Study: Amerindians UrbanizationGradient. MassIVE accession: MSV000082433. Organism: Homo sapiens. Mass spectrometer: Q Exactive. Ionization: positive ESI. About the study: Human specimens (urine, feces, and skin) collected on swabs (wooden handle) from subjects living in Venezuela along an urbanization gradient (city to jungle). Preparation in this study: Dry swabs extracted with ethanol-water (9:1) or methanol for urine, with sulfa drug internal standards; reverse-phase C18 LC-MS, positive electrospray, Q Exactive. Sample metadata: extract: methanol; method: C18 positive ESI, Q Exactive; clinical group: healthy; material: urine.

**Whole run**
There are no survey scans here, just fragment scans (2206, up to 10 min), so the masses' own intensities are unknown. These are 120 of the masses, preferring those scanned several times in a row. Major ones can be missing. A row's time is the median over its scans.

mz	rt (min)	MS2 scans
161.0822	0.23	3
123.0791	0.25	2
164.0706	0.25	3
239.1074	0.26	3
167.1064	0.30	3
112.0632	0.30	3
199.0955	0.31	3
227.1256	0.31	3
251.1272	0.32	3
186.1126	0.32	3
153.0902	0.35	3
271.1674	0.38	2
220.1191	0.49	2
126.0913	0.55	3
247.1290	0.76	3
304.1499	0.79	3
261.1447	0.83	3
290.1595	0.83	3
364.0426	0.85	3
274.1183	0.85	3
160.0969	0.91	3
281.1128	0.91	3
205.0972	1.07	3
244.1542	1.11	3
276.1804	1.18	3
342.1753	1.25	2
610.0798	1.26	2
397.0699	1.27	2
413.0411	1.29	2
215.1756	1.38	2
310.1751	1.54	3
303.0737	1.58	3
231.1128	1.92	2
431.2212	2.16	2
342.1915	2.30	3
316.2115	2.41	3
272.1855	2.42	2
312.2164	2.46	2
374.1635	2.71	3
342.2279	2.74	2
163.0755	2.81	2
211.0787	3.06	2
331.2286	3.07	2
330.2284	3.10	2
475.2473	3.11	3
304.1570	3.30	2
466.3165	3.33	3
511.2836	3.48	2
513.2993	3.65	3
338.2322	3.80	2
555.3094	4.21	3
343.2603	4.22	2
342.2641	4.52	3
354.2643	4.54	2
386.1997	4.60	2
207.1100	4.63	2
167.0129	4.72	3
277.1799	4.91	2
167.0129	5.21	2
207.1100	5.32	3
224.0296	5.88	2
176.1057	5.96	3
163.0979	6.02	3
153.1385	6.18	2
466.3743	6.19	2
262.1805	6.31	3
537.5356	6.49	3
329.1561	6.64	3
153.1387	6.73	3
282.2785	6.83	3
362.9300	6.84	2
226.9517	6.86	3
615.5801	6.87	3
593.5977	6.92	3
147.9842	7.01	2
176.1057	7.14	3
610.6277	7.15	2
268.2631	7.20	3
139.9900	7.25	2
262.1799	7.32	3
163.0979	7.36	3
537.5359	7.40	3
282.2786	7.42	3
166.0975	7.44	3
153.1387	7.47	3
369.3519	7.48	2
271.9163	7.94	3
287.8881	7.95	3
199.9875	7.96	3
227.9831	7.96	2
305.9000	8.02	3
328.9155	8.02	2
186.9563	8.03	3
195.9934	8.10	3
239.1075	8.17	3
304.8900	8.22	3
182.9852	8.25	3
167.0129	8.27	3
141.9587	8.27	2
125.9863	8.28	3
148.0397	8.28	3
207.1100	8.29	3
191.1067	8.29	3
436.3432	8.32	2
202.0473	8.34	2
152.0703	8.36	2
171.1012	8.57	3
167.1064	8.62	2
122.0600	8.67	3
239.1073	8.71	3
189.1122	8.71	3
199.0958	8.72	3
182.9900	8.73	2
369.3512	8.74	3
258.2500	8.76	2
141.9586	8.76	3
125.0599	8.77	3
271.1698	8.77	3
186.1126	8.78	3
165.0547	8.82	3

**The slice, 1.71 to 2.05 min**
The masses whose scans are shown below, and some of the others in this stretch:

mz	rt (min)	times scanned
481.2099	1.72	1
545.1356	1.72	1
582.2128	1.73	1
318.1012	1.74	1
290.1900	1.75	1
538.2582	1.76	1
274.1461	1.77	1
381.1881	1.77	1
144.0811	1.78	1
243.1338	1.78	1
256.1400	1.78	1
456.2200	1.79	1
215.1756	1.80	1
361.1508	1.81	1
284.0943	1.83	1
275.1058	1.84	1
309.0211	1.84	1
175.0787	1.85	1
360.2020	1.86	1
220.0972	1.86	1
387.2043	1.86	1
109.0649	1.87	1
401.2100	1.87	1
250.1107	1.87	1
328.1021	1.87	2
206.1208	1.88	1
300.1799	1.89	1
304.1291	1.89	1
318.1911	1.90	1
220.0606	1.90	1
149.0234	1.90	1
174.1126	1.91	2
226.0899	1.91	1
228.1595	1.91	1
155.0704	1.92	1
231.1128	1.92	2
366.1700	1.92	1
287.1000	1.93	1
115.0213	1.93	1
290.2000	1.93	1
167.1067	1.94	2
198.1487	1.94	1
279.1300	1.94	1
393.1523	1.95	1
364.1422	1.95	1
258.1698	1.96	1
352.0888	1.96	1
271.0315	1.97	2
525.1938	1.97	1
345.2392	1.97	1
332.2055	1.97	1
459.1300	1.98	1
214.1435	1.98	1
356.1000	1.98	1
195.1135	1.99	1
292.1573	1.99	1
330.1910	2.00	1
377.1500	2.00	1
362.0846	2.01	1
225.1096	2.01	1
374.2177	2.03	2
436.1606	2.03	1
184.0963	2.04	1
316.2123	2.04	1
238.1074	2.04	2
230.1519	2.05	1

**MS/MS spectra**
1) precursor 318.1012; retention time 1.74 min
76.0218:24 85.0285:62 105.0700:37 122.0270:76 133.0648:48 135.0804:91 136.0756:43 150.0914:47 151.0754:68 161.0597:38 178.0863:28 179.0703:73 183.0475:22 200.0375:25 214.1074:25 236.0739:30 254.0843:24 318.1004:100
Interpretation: C13H20NO6S+; most likely C13H19NO6S as [M+H]+. No structure assigned.
Peak assignments: 76.0218: C2H6NS+; 85.0285: C4H5O2+; 105.0700: C8H9+; 122.0270: C3H8NO2S+; 133.0648: C9H9O+; 135.0804: C9H11O+; 136.0756: C8H10NO+; 150.0914: C9H12NO+; 151.0754: C9H11O2+; 161.0597: C10H9O2+; 178.0863: C10H12NO2+; 179.0703: C10H11O3+; 183.0475: C9H11O2S+; 200.0375: C8H10NO3S+; 214.1074: C10H16NO4+; 236.0739: C12H14NO2S+; 254.0843: C12H16NO3S+ loss of CH2O2 + H2O; 318.1004: precursor

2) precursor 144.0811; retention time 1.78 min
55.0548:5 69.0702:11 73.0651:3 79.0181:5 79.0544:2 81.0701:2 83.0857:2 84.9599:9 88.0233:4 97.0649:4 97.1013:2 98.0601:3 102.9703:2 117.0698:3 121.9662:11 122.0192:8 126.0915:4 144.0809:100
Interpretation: Tentative composition C10H10N+.

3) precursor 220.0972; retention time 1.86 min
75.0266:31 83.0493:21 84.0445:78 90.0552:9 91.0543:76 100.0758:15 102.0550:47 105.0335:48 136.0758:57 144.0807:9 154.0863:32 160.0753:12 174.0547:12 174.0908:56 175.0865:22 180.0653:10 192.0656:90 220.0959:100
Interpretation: The ion is C12H14NO3+. This scan alone may not settle the call.
Peak assignments: 83.0493: C5H7O+; 84.0445: C4H6NO+; 90.0552: C3H8NO2+; 91.0543: C7H7+; 100.0758: C5H10NO+; 102.0550: C4H8NO2+; 105.0335: C7H5O+; 136.0758: C8H10NO+ loss of C4H4O2; 144.0807: C10H10N+ loss of C2H4O3; 154.0863: C8H12NO2+ loss of C4H2O; 160.0753: C10H10NO+ loss of C2H4O2; 174.0547: C10H8NO2+ loss of C2H6O; 174.0908: C11H12NO+ loss of CH2O2; 180.0653: C9H10NO3+ loss of C3H4; 192.0656: C10H10NO3+ loss of C2H4; 220.0959: precursor

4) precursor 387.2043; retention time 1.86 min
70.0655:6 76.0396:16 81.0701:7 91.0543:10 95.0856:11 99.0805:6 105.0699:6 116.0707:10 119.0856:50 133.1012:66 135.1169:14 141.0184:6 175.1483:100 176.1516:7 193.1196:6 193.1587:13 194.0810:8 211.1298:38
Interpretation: C19H31O8+; most likely C19H30O8 as [M+H]+. No structure assigned.
Peak assignments: 81.0701: C6H9+; 91.0543: C7H7+; 95.0856: C7H11+; 99.0805: C6H11O+; 105.0699: C8H9+; 119.0856: C9H11+; 133.1012: C10H13+; 135.1169: C10H15+; 141.0184: C6H5O4+; 175.1483: C13H19+; 193.1587: C13H21O+

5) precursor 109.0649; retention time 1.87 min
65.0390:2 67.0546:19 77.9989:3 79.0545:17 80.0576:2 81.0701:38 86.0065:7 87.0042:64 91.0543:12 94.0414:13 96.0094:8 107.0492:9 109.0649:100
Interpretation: The ion is C7H9O+.
Peak assignments: 67.0546: C5H7+ loss of C2H2O; 79.0545: C6H7+ loss of CH2O; 81.0701: C6H9+ loss of CO; 91.0543: C7H7+ loss of H2O; 94.0414: C6H6O+•; 109.0649: precursor

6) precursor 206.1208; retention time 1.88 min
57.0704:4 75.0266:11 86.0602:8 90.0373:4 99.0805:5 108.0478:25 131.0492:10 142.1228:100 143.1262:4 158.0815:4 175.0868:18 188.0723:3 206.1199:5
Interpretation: C9H20NO2S+; most likely C9H19NO2S as [M+H]+. No structure assigned.
Peak assignments: 75.0266: C3H7S+; 86.0602: C4H8NO+; 99.0805: C6H11O+; 108.0478: C3H10NOS+ loss of C6H10O; 142.1228: C8H16NO+ loss of CH4OS; 206.1199: precursor

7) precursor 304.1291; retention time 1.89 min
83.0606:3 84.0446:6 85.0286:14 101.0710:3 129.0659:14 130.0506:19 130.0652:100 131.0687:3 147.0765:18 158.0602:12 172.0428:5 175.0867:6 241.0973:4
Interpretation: [M+H]+ of C15H17N3O4, probably indol-3-ylacetylglutamine, NC(=O)CCC(NC(=O)Cc1c[nH]c2ccccc12)C(=O)O. Class: Carboxylic acids and derivatives.
Ranked candidates for C15H17N3O4 [M+H]+: indol-3-ylacetylglutamine, NC(=O)CCC(NC(=O)Cc1c[nH]c2ccccc12)C(=O)O 72%; other 28%
Peak assignments: 84.0446: C4H6NO+; 85.0286: C4H5O2+; 129.0659: C5H9N2O2+; 130.0506: C5H8NO3+ (piece *C(CCC(N)=O)C(=O)O); 130.0652: C9H8N+ indolylmethyl (quinolinium); 147.0765: C5H11N2O3+ (piece *NC(CCC(N)=O)C(=O)O); 158.0602: C10H8NO+ (piece *C(=O)Cc1c[nH]c2ccccc12); 175.0867: C10H11N2O+ (piece *NC(=O)Cc1c[nH]c2ccccc12); 241.0973: C14H13N2O2+ loss of CH5NO2

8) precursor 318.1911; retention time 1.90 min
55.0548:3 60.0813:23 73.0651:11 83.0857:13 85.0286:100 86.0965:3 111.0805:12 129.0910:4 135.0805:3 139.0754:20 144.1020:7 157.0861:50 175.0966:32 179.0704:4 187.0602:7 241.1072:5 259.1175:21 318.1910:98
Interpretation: Tentatively the lipid CAR 8:1;O2 (C15H27NO6, [M+H]+).
Peak assignments: 60.0813: C3H10N+; 73.0651: C4H9O+; 83.0857: C6H11+; 85.0286: C4H5O2+; 111.0805: C7H11O+; 129.0910: C7H13O2+; 139.0754: C8H11O2+; 144.1020: C7H14NO2+; 157.0861: C8H13O3+; 175.0966: C8H15O4+; 187.0602: C8H11O5+; 241.1072: C12H17O5+; 259.1175: C12H19O6+ loss of C3H9N; 318.1910: precursor

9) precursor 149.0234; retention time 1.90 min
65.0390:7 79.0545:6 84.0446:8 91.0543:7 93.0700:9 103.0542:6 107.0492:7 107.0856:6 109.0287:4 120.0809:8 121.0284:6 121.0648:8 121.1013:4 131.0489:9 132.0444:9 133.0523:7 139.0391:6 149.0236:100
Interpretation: Precursor loses CO to 121.0284. Low-mass fragments fit 109.0287 C6H5O2+, 84.0446 C4H6NO+. Formula: undetermined. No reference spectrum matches.

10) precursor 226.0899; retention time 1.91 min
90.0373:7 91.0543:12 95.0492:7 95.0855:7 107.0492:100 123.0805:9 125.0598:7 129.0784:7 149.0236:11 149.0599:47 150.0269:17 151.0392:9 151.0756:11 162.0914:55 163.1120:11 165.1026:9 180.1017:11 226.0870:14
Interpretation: C11H16NO2S+; most likely C11H15NO2S as [M+H]+. No structure assigned.
Ranked candidates for C11H15NO2S [M+H]+: Ethiofencarb, CCSCc1ccccc1OC(=O)NC 21%; O=C(O)C(Cc1ccccc1)NCCS 14%; other 65%
Peak assignments: 90.0373: C3H8NS+; 91.0543: C7H7+; 95.0492: C6H7O+; 95.0855: C7H11+; 107.0492: C7H7O+; 123.0805: C8H11O+; 125.0598: C7H9O2+; 149.0599: C9H9O2+ loss of C2H7NS; 151.0756: C9H11O2+ loss of C2H5NS; 162.0914: C10H12NO+ loss of CH4OS; 163.1120: C11H15O+ loss of HNOS; 180.1017: C10H14NO2+ loss of CH2S

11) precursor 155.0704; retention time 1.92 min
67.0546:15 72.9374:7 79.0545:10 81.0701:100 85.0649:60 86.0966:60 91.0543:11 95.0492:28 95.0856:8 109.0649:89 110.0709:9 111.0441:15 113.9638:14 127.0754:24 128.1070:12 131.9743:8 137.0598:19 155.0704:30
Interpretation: Precursor loses CO to 127.0754, CH2O2 to 109.0649, C2H4O2 to 95.0492, C2H2O3 to 81.0701. Low-mass fragments fit 95.0856 C7H11+, 91.0543 C7H7+, 85.0649 C5H9O+, 81.0701 C6H9+, 79.0545 C6H7+, 67.0546 C5H7+. Formula: undetermined. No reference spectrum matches.

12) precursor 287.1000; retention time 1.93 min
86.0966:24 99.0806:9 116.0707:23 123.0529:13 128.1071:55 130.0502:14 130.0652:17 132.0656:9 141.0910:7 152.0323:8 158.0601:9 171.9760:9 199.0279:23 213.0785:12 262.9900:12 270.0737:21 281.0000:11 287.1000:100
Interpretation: [M+Na]+ of C13H16N2O4; a weak lead is Phenylacetylglutamine, NC(=O)CCC(NC(=O)Cc1ccccc1)C(=O)O or something close to it.
Ranked candidates for C13H16N2O4 [M+Na]+: Phenylacetylglutamine, NC(=O)CCC(NC(=O)Cc1ccccc1)C(=O)O 25%; other 75%
Peak assignments: 86.0966: C5H12N+; 99.0806: C6H11O+; 116.0707: C5H10NO2+; 123.0529: C4H8N2NaO+; 128.1071: C7H14NO+; 130.0502: C5H8NO3+; 130.0652: C9H8N+; 132.0656: C5H10NO3+; 141.0910: C8H13O2+; 152.0323: C5H7NNaO3+; 158.0601: C10H8NO+; 213.0785: C13H11NO2+•; 270.0737: C13H13NNaO4+ loss of NH3; 287.1000: precursor

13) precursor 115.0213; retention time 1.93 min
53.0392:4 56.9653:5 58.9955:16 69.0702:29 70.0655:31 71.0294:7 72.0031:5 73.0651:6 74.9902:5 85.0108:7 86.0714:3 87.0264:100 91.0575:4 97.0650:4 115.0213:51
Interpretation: Precursor loses CO to 87.0264. Formula: undetermined. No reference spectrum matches.

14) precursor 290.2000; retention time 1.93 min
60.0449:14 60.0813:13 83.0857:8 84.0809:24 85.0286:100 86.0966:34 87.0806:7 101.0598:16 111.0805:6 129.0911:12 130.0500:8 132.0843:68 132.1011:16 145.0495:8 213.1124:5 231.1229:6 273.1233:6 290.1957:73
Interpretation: Low-mass fragments fit 87.0806 C5H11O+, 86.0966 C5H12N+, 85.0286 C4H5O2+, 84.0809 C5H10N+, 83.0857 C6H11+, 60.0813 C3H10N+, 60.0449 C2H6NO+. Formula: undetermined. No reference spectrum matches.

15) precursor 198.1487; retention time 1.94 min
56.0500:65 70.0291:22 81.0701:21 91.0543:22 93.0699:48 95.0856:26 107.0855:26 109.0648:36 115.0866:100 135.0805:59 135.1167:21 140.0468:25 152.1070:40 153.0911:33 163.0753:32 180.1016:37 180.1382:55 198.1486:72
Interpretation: The ion is C11H20NO2+.
Peak assignments: 56.0500: C3H6N+; 70.0291: C3H4NO+; 81.0701: C6H9+; 91.0543: C7H7+; 93.0699: C7H9+; 95.0856: C7H11+; 107.0855: C8H11+ loss of C3H9NO2; 109.0648: C7H9O+ loss of C4H11NO; 135.0805: C9H11O+; 135.1167: C10H15+ loss of CH5NO2; 152.1070: C9H14NO+ loss of C2H6O; 153.0911: C9H13O2+ loss of C2H7N; 180.1382: C11H18NO+ loss of H2O; 198.1486: precursor

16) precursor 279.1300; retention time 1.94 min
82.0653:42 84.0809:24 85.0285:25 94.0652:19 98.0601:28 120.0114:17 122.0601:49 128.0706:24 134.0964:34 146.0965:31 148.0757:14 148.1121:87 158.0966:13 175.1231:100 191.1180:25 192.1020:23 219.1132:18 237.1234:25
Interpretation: Low-mass fragments fit 148.1121 C10H14N+, 134.0964 C9H12N+, 94.0652 C6H8N+, 85.0285 C4H5O2+, 84.0809 C5H10N+, 82.0653 C5H8N+. Formula: undetermined. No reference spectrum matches.

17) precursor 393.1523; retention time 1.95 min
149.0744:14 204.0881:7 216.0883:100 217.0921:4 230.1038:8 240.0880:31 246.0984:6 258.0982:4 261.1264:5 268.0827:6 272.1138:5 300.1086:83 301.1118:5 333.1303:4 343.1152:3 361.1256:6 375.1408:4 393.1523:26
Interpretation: Tentatively COC(=O)NC(C(=O)OC)C(O)Cc1c(C)nc2n(C)c3nc[nH]c3c(=O)n12 (C16H20N6O6, [M+H]+). Class: Carboxylic acids and derivatives.
Ranked candidates for C16H20N6O6 [M+H]+: COC(=O)NC(C(=O)OC)C(O)Cc1c(C)nc2n(C)c3nc[nH]c3c(=O)n12 67%; COC(=O)NC(CC(O)c1c(C)nc2n(C)c3nc[nH]c3c(=O)n12)C(=O)OC (in silico) 3%; other 30%
Peak assignments: 204.0881: C9H10N5O+; 216.0883: C10H10N5O+; 300.1086: C14H14N5O3+ loss of C2H7NO3; 361.1256: C15H17N6O5+ loss of CH4O; 375.1408: C16H19N6O5+ loss of H2O; 393.1523: precursor

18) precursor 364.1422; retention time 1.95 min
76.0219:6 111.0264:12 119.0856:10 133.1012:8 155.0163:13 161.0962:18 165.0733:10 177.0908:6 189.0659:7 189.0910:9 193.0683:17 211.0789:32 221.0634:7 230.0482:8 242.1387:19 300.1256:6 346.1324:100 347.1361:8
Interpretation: Tentative composition C15H26NO7S+. Another ion of the same compound would help confirm this.
Peak assignments: 76.0219: C2H6NS+; 111.0264: C6H7S+; 119.0856: C9H11+; 133.1012: C10H13+; 155.0163: C7H7O2S+; 161.0962: C11H13O+; 165.0733: C10H13S+; 177.0908: C11H13O2+; 189.0910: C12H13O2+; 193.0683: C11H13OS+; 211.0789: C11H15O2S+; 221.0634: C12H13O2S+; 230.0482: C9H12NO4S+; 242.1387: C12H20NO4+; 300.1256: C14H22NO4S+ loss of CH2O2 + H2O; 346.1324: C15H24NO6S+ loss of H2O

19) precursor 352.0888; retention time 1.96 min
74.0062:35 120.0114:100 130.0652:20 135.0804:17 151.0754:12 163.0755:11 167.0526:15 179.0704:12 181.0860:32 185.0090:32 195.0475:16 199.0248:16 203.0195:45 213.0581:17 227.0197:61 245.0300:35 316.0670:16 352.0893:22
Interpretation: Precursor loses 2 H2O to 316.0670. Candidate ion formulas, none certain: C13H22NO6S2+, score 0.77. If right, neutral C13H21NO6S2, [M+H]+. If C13H22NO6S2+: assigned ions: 316.0670 C13H18NO4S2+, 245.0300 C10H13O3S2+, 227.0197 C10H11O2S2+, 213.0581 C10H13O3S+, 203.0195 C8H11O2S2+, 195.0475 C10H11O2S+, 181.0860 C10H13O3+, 179.0704 C10H11O3+, 167.0526 C9H11OS+, 163.0755 C10H11O2+, 151.0754 C9H11O2+, 135.0804 C9H11O+, 130.0652 C9H8N+, 120.0114 C3H6NO2S+, 74.0062 C2H4NS+. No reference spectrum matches.

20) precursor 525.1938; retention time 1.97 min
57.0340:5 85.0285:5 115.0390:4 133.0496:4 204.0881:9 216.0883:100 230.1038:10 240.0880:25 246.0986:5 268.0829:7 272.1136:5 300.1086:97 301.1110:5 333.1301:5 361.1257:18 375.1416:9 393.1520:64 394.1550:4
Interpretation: Tentatively COC(=O)NC(C(=O)OC)C(O)Cc1c(C)nc2n(C)c3c(ncn3C3OC(CO)C(O)C3O)c(=O)n12 (C21H28N6O10, [M+H]+).
Ranked candidates for C21H28N6O10 [M+H]+: COC(=O)NC(C(=O)OC)C(O)Cc1c(C)nc2n(C)c3c(ncn3C3OC(CO)C(O)C3O)c(=O)n12 59%; other 41%
Peak assignments: 57.0340: C3H5O+; 85.0285: C4H5O2+; 204.0881: C9H10N5O+; 216.0883: C10H10N5O+; 393.1520: C16H21N6O6+

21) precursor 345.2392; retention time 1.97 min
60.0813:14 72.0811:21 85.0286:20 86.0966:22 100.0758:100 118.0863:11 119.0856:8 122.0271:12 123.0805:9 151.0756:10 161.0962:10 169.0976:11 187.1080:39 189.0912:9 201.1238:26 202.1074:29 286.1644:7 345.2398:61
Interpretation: Low-mass fragments fit 119.0856 C9H11+, 118.0863 C5H12NO2+, 86.0966 C5H12N+, 85.0286 C4H5O2+, 72.0811 C4H10N+, 60.0813 C3H10N+. Candidate ion formulas, none certain: C17H33N2O5+, score 0.28. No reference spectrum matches.

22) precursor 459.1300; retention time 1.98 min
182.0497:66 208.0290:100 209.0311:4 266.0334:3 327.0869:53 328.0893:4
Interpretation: [M+H]+ of C16H22N6O8S, probably CSc1nc(NC(=O)NC(C(=O)O)C(C)O)c2ncn(C3OC(CO)C(O)C3O)c2n1. Class: Purine nucleosides.
Ranked candidates for C16H22N6O8S [M+H]+: CSc1nc(NC(=O)NC(C(=O)O)C(C)O)c2ncn(C3OC(CO)C(O)C3O)c2n1 74%; other 26%
Peak assignments: 182.0497: C6H8N5S+; 208.0290: C7H6N5OS+; 327.0869: C11H15N6O4S+ (piece *n1cnc2c(NC(=O)NC(C(=O)O)C(C)O)nc(SC)nc21)

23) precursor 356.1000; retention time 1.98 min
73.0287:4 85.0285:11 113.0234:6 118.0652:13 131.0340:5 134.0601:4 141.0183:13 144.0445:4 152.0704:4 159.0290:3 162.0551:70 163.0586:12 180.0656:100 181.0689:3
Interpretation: C15H18NO9+; most likely C15H17NO9 as [M+H]+. No structure assigned.
Peak assignments: 85.0285: C4H5O2+; 113.0234: C5H5O3+; 118.0652: C8H8N+; 131.0340: C5H7O4+; 134.0601: C8H8NO+; 141.0183: C6H5O4+; 144.0445: C9H6NO+; 152.0704: C8H10NO2+; 162.0551: C9H8NO2+; 180.0656: C9H10NO3+

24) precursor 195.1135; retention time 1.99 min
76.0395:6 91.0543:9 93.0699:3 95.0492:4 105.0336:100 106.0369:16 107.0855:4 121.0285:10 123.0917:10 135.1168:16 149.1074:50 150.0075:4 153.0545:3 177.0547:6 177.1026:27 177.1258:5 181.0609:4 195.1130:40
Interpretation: C10H15N2O2+; most likely C10H14N2O2 as [M+H]+. No structure assigned.
Peak assignments: 76.0395: C2H6NO2+; 91.0543: C7H7+; 105.0336: C7H5O+ loss of C3H10N2O; 107.0855: C8H11+ loss of C2H4N2O2; 121.0285: C7H5O2+ loss of C3H10N2; 123.0917: C7H11N2+ loss of C3H4O2; 149.1074: C9H13N2+ loss of CH2O2; 177.1026: C10H13N2O+ loss of H2O; 195.1130: precursor

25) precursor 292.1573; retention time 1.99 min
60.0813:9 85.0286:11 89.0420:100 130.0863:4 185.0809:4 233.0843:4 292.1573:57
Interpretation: Tentative composition C13H26NO4S+. This scan alone may not settle the call.
Peak assignments: 60.0813: C3H10N+; 85.0286: C4H5O2+; 89.0420: C4H9S+; 185.0809: C9H13O4+; 233.0843: C10H17O4S+ loss of C3H9N; 292.1573: precursor

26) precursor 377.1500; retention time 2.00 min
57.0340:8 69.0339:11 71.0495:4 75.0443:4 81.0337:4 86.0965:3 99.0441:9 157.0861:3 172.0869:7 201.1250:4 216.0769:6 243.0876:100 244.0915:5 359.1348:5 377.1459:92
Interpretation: Low-mass fragments fit 69.0339 C4H5O+, 57.0340 C3H5O+. Formula: undetermined. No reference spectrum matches.

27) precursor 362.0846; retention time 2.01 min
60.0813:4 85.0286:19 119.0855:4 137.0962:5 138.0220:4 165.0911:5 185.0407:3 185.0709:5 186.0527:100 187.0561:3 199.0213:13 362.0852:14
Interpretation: C15H17NNaO8+; most likely C15H17NO8 as [M+Na]+. No structure assigned.
Peak assignments: 60.0813: C3H10N+; 85.0286: C4H5O2+; 137.0962: C9H13O+; 165.0911: C10H13O2+; 186.0527: C9H9NNaO2+; 199.0213: C6H8NaO6+; 362.0852: precursor

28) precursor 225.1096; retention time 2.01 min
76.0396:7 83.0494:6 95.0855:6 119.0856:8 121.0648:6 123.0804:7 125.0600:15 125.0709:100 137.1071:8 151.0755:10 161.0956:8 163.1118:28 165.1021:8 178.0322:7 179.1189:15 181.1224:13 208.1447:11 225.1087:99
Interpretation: The ion is C10H18NaO4+. Another ion of the same compound would help confirm this.

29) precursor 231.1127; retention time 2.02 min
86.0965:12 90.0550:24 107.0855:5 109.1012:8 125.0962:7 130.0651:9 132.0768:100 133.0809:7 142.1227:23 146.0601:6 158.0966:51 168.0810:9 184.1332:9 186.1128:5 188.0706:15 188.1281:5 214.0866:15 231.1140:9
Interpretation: The ion is C13H15N2O2+.

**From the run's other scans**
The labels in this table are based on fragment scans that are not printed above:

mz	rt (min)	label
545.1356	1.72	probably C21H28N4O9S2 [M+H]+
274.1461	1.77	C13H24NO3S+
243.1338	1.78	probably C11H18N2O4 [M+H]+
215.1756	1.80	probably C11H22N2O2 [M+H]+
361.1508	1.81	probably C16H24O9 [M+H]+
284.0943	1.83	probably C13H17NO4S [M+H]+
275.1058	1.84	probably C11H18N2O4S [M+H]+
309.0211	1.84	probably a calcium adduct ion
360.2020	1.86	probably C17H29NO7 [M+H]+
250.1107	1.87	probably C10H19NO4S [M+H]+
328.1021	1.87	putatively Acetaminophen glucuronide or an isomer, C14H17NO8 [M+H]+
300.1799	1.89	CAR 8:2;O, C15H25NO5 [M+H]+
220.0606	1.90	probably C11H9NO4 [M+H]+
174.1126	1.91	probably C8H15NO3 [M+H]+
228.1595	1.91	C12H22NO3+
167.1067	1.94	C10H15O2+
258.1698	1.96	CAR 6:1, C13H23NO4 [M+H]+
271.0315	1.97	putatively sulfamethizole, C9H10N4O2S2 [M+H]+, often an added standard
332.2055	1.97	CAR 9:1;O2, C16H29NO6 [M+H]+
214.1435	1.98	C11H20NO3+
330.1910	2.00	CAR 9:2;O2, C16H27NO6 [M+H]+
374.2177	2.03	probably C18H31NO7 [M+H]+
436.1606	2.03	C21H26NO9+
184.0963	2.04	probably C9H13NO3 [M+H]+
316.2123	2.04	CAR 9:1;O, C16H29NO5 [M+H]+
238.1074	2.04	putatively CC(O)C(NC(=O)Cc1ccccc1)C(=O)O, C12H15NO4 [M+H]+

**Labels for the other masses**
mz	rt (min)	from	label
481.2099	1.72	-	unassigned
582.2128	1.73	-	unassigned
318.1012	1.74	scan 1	probably C13H19NO6S [M+H]+
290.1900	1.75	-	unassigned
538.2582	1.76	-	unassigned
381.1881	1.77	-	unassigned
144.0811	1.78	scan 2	tentatively C10H10N+
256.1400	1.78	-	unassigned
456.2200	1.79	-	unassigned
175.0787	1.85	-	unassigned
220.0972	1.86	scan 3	probably C12H14NO3+
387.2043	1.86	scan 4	probably C19H30O8 [M+H]+
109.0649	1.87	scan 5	C7H9O+
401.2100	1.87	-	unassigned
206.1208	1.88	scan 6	probably C9H19NO2S [M+H]+
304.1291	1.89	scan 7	likely indol-3-ylacetylglutamine, C15H17N3O4 [M+H]+
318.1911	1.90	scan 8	tentatively CAR 8:1;O2, C15H27NO6 [M+H]+
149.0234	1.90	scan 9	unassigned
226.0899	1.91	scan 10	probably C11H15NO2S [M+H]+
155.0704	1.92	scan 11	unassigned
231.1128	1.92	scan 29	probably C13H15N2O2+
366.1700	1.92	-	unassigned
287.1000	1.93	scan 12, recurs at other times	tentatively Phenylacetylglutamine or an isomer, C13H16N2O4 [M+Na]+ (perhaps background, or a peak's tail)
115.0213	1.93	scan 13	unassigned
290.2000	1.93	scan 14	unassigned
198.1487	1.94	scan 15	C11H20NO2+
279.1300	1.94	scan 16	unassigned
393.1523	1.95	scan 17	tentatively COC(=O)NC(C(=O)OC)C(O)Cc1c(C)nc2n(C)c3nc[nH]c3c(=O)n12, C16H20N6O6 [M+H]+
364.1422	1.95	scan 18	tentatively C15H26NO7S+
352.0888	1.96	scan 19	unassigned
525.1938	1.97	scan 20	tentatively COC(=O)NC(C(=O)OC)C(O)Cc1c(C)nc2n(C)c3c(ncn3C3OC(CO)C(O)C3O)c(=O)n12, C21H28N6O10 [M+H]+
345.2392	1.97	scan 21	unassigned
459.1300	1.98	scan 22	likely CSc1nc(NC(=O)NC(C(=O)O)C(C)O)c2ncn(C3OC(CO)C(O)C3O)c2n1, C16H22N6O8S [M+H]+
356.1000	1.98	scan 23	probably C15H17NO9 [M+H]+
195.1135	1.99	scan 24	probably C10H14N2O2 [M+H]+
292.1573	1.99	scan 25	tentatively C13H26NO4S+
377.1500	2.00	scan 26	unassigned
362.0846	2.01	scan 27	probably C15H17NO8 [M+Na]+
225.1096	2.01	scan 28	probably C10H18NaO4+
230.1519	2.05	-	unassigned